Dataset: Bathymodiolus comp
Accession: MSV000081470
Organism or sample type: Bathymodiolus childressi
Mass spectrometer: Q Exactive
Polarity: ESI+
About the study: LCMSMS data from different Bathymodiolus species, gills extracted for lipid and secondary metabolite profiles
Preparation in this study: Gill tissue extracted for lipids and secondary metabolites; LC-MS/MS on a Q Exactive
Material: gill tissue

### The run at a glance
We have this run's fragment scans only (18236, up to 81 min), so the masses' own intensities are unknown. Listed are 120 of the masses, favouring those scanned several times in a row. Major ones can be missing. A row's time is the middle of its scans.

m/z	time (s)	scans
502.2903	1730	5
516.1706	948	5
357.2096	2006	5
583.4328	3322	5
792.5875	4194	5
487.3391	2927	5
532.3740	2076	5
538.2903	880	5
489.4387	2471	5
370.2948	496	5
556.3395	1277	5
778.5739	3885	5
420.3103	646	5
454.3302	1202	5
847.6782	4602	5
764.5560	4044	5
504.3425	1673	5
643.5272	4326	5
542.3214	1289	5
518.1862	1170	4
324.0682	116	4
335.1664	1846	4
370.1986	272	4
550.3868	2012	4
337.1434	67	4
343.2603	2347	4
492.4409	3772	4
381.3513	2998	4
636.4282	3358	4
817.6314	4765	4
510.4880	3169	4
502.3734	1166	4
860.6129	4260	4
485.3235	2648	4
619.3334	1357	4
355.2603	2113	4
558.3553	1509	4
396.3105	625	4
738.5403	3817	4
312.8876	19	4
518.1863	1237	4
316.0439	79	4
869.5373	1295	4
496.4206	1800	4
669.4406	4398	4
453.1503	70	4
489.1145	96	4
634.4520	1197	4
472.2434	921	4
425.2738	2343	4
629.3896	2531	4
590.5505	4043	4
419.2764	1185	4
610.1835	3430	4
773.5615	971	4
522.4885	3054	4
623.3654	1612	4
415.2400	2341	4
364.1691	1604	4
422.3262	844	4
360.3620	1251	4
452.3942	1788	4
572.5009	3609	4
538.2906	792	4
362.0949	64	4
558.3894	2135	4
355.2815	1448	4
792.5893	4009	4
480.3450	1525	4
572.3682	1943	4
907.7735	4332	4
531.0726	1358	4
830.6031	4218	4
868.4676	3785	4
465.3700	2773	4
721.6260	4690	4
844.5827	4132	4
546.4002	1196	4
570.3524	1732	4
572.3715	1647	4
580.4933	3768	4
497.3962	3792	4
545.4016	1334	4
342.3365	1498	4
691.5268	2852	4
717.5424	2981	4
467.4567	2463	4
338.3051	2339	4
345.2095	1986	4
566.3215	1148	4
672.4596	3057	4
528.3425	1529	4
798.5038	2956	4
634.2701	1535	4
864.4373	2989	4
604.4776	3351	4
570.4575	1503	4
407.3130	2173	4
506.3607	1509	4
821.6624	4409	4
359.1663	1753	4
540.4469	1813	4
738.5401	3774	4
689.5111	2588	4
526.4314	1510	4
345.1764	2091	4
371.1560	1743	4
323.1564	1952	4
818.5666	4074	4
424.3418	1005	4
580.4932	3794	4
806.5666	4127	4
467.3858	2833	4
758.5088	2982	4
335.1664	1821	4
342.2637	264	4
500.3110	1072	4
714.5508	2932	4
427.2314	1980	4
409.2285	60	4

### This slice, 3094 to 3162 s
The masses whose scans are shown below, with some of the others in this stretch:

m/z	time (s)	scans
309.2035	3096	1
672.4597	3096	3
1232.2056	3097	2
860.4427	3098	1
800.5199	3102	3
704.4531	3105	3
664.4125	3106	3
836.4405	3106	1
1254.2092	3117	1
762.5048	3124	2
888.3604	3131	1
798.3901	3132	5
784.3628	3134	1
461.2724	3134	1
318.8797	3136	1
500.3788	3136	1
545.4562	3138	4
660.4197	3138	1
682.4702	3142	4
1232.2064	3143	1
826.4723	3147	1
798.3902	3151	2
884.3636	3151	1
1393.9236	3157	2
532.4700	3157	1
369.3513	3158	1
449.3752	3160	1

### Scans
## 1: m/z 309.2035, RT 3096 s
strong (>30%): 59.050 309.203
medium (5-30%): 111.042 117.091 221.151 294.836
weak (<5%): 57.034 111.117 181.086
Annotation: Tentatively 2,2,4-Trimethyl-1,3-pentadienol diisobutyrate, CC(C)C(=O)OCC(C)(C)C(OC(=O)C(C)C)C(C)C or a related isomer (C16H30O4, [M+Na]+). Confidence 0.61.
Peak assignments: 309.203 C16H30NaO4+ precursor; 117.091 C6H13O2+ (C10H17NaO2 lost); 111.117 C8H15+ (C8H15NaO4 lost); 111.042 C4H8NaO2+ (C12H22O2 lost); 59.050 C3H7O+; 57.034 C3H5O+
Candidates for C16H30O4 [M+Na]+, with the chance of each: 2,2,4-Trimethyl-1,3-pentadienol diisobutyrate, CC(C)C(=O)OCC(C)(C)C(OC(=O)C(C)C)C(C)C: 0.30; not listed: 0.70

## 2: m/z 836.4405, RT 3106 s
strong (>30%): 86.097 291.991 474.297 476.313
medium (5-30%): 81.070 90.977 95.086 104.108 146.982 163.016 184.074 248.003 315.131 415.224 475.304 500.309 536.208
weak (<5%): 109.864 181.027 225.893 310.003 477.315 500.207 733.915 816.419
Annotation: By mass alone: 104.108 C5H14NO+, 95.086 C7H11+, 86.097 C5H12N+, 81.070 C6H9+.

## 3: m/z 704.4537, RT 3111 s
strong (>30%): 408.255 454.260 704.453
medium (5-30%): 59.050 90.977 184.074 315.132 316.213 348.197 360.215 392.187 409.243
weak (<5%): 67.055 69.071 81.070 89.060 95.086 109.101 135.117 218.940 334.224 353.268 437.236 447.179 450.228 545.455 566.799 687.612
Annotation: By mass alone: 109.101 C8H13+, 95.086 C7H11+, 81.070 C6H9+, 67.055 C5H7+.

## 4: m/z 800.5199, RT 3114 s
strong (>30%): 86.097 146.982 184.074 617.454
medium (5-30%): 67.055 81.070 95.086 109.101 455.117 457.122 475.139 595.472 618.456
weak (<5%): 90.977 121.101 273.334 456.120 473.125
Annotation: Tentatively the lipid PC 36:6 (C44H76NO8P, [M+Na]+). Confidence 0.59.
Peak assignments: 146.982 C2H5NaO4P+; 121.101 C9H13+; 109.101 C8H13+; 95.086 C7H11+; 86.097 C5H12N+; 81.070 C6H9+; 67.055 C5H7+

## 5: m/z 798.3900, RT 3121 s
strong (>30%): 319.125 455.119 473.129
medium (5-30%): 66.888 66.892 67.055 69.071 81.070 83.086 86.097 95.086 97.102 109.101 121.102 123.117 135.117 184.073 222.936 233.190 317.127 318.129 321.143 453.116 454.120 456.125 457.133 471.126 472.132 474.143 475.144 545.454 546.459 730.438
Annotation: By mass alone: 135.117 C10H15+, 123.117 C9H15+, 121.102 C9H13+, 109.101 C8H13+, 97.102 C7H13+, 95.086 C7H11+, 86.097 C5H12N+, 83.086 C6H11+, 81.070 C6H9+, 69.071 C5H9+, 67.055 C5H7+.

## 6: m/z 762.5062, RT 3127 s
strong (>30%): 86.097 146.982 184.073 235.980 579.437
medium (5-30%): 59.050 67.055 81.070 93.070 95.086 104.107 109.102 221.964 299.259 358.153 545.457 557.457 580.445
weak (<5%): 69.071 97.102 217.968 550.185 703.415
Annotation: Ion formula C41H74NNaO8P+; adduct and structure open. Confidence 0.96. Class: Glycerophospholipids.
Peak assignments: 299.259 C18H35O3+; 146.982 C2H5NaO4P+; 109.102 C8H13+; 104.107 C5H14NO+; 97.102 C7H13+; 95.086 C7H11+; 93.070 C7H9+; 86.097 C5H12N+; 81.070 C6H9+; 69.071 C5H9+; 67.055 C5H7+; 59.050 C3H7O+

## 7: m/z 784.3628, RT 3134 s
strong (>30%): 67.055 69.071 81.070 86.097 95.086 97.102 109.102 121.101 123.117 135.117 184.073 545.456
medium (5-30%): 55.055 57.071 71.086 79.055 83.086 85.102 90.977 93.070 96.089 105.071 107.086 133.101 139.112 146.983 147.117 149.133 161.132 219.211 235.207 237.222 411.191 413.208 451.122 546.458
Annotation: By mass alone: 149.133 C11H17+, 147.117 C11H15+, 135.117 C10H15+, 133.101 C10H13+, 123.117 C9H15+, 121.101 C9H13+, 109.102 C8H13+, 107.086 C8H11+, 105.071 C8H9+, 97.102 C7H13+, 95.086 C7H11+, 93.070 C7H9+, 86.097 C5H12N+, 85.102 C6H13+, 83.086 C6H11+, 81.070 C6H9+, 79.055 C6H7+, 71.086 C5H11+, 69.071 C5H9+, 67.055 C5H7+.

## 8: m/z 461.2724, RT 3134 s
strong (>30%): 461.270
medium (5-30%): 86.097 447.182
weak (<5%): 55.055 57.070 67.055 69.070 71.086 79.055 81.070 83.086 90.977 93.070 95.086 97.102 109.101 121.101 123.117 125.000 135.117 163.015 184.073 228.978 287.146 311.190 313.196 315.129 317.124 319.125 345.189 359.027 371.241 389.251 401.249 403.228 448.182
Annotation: By mass alone: 123.117 C9H15+, 121.101 C9H13+, 109.101 C8H13+, 97.102 C7H13+, 95.086 C7H11+, 93.070 C7H9+, 86.097 C5H12N+, 83.086 C6H11+, 81.070 C6H9+, 79.055 C6H7+, 71.086 C5H11+, 69.070 C5H9+, 67.055 C5H7+, 57.070 C4H9+, 55.055 C4H7+.

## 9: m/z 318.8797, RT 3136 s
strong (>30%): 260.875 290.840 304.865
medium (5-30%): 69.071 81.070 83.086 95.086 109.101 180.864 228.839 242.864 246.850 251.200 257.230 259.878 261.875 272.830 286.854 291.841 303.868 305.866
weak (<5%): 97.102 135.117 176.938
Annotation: Likely inorganic or metal-containing ion. Confidence 0.80.

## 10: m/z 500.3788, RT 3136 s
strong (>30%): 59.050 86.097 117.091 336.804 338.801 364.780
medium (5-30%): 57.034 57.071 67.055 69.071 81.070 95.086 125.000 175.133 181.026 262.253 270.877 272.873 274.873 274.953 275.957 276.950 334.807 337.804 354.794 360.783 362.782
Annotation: Best ion formula, uncertain: C24H54NO9+. Some main peaks are unassigned, so the spectrum may be mixed.

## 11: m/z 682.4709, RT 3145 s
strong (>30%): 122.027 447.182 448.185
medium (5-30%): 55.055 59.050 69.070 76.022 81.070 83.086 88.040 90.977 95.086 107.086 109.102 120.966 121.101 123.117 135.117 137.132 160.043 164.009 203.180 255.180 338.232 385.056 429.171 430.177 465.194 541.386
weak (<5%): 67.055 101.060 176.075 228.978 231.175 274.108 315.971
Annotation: By mass alone: 137.132 C10H17+, 135.117 C10H15+, 123.117 C9H15+, 121.101 C9H13+, 109.102 C8H13+, 107.086 C8H11+, 95.086 C7H11+, 88.040 C3H6NO2+, 83.086 C6H11+, 81.070 C6H9+, 69.070 C5H9+, 59.050 C3H7O+.

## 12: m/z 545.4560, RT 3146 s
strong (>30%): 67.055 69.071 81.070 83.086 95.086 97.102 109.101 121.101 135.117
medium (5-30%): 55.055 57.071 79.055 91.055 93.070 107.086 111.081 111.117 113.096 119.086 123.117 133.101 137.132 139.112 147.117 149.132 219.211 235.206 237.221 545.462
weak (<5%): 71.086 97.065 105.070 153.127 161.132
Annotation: Best ion formula, uncertain: C35H61O4+. Confidence 0.70.
Peak assignments: 545.462 C35H61O4+ precursor; 237.221 C16H29O+; 235.206 C16H27O+; 219.211 C16H27+; 161.132 C12H17+; 153.127 C10H17O+; 149.132 C11H17+; 147.117 C11H15+; 139.112 C9H15O+; 137.132 C10H17+; 135.117 C10H15+; 133.101 C10H13+; 123.117 C9H15+; 121.101 C9H13+; 119.086 C9H11+; 113.096 C7H13O+; 111.117 C8H15+; 111.081 C7H11O+; 109.101 C8H13+; 107.086 C8H11+; 105.070 C8H9+; 97.102 C7H13+; 97.065 C6H9O+; 95.086 C7H11+; 93.070 C7H9+; 91.055 C7H7+; 83.086 C6H11+; 81.070 C6H9+; 79.055 C6H7+; 71.086 C5H11+; 69.071 C5H9+; 67.055 C5H7+; 57.071 C4H9+; 55.055 C4H7+

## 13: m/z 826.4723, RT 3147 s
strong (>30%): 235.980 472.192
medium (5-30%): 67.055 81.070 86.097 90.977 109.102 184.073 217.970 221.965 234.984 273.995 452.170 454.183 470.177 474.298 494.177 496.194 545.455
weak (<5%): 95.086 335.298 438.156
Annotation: By mass alone: 109.102 C8H13+, 86.097 C5H12N+, 81.070 C6H9+, 67.055 C5H7+.

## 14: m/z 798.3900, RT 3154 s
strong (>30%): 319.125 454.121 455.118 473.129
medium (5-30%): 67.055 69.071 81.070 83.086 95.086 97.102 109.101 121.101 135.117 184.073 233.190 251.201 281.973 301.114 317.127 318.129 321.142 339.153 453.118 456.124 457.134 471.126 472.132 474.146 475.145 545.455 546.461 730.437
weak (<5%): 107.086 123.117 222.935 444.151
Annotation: By mass alone: 135.117 C10H15+, 121.101 C9H13+, 109.101 C8H13+, 97.102 C7H13+, 95.086 C7H11+, 83.086 C6H11+, 81.070 C6H9+, 69.071 C5H9+, 67.055 C5H7+.

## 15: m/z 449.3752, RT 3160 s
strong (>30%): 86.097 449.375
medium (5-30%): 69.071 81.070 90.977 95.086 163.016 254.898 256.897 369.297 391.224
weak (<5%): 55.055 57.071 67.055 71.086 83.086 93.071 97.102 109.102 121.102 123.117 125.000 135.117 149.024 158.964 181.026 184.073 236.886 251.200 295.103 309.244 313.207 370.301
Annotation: By mass alone: 135.117 C10H15+, 123.117 C9H15+, 109.102 C8H13+, 97.102 C7H13+, 95.086 C7H11+, 86.097 C5H12N+, 83.086 C6H11+, 81.070 C6H9+, 71.086 C5H11+, 67.055 C5H7+.

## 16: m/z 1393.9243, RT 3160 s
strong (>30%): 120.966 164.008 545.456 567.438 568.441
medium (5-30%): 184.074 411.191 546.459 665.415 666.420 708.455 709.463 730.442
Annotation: Ion formula C74H136N2NaO16P2+; adduct and structure open. Another ion of the same compound would help confirm this. Some main peaks are unassigned, so the spectrum may be mixed.

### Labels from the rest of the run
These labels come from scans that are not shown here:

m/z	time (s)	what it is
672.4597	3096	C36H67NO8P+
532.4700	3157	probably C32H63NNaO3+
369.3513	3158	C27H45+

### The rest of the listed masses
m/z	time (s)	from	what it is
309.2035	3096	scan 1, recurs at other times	tentatively 2,2,4-Trimethyl-1,3-pentadienol diisobutyrate or an isomer, C16H30O4 [M+Na]+, usually a lab contaminant (perhaps background, or a peak's tail)
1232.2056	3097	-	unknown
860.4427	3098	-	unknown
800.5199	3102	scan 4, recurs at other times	tentatively PC 36:6, C44H76NO8P [M+Na]+ (perhaps background, or a peak's tail)
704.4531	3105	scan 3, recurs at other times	unknown (perhaps background, or a peak's tail)
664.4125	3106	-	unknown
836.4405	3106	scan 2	unknown
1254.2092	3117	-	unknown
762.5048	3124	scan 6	C41H74NNaO8P+
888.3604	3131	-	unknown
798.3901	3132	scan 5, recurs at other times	unknown (perhaps background, or a peak's tail)
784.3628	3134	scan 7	unknown
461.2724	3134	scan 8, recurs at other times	unknown (perhaps background, or a peak's tail)
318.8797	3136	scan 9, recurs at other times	probably an inorganic or metal-containing ion (perhaps background, or a peak's tail)
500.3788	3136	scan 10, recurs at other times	tentatively C24H54NO9+ (the spectrum may be mixed) (perhaps background, or a peak's tail)
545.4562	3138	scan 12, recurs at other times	tentatively C35H61O4+ (perhaps background, or a peak's tail)
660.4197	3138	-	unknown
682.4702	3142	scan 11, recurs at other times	unknown (perhaps background, or a peak's tail)
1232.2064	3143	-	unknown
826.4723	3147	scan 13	unknown
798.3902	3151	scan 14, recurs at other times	unknown (perhaps background, or a peak's tail)
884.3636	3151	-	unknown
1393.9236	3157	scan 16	probably C74H136N2NaO16P2+ (the spectrum may be mixed)
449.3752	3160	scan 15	unknown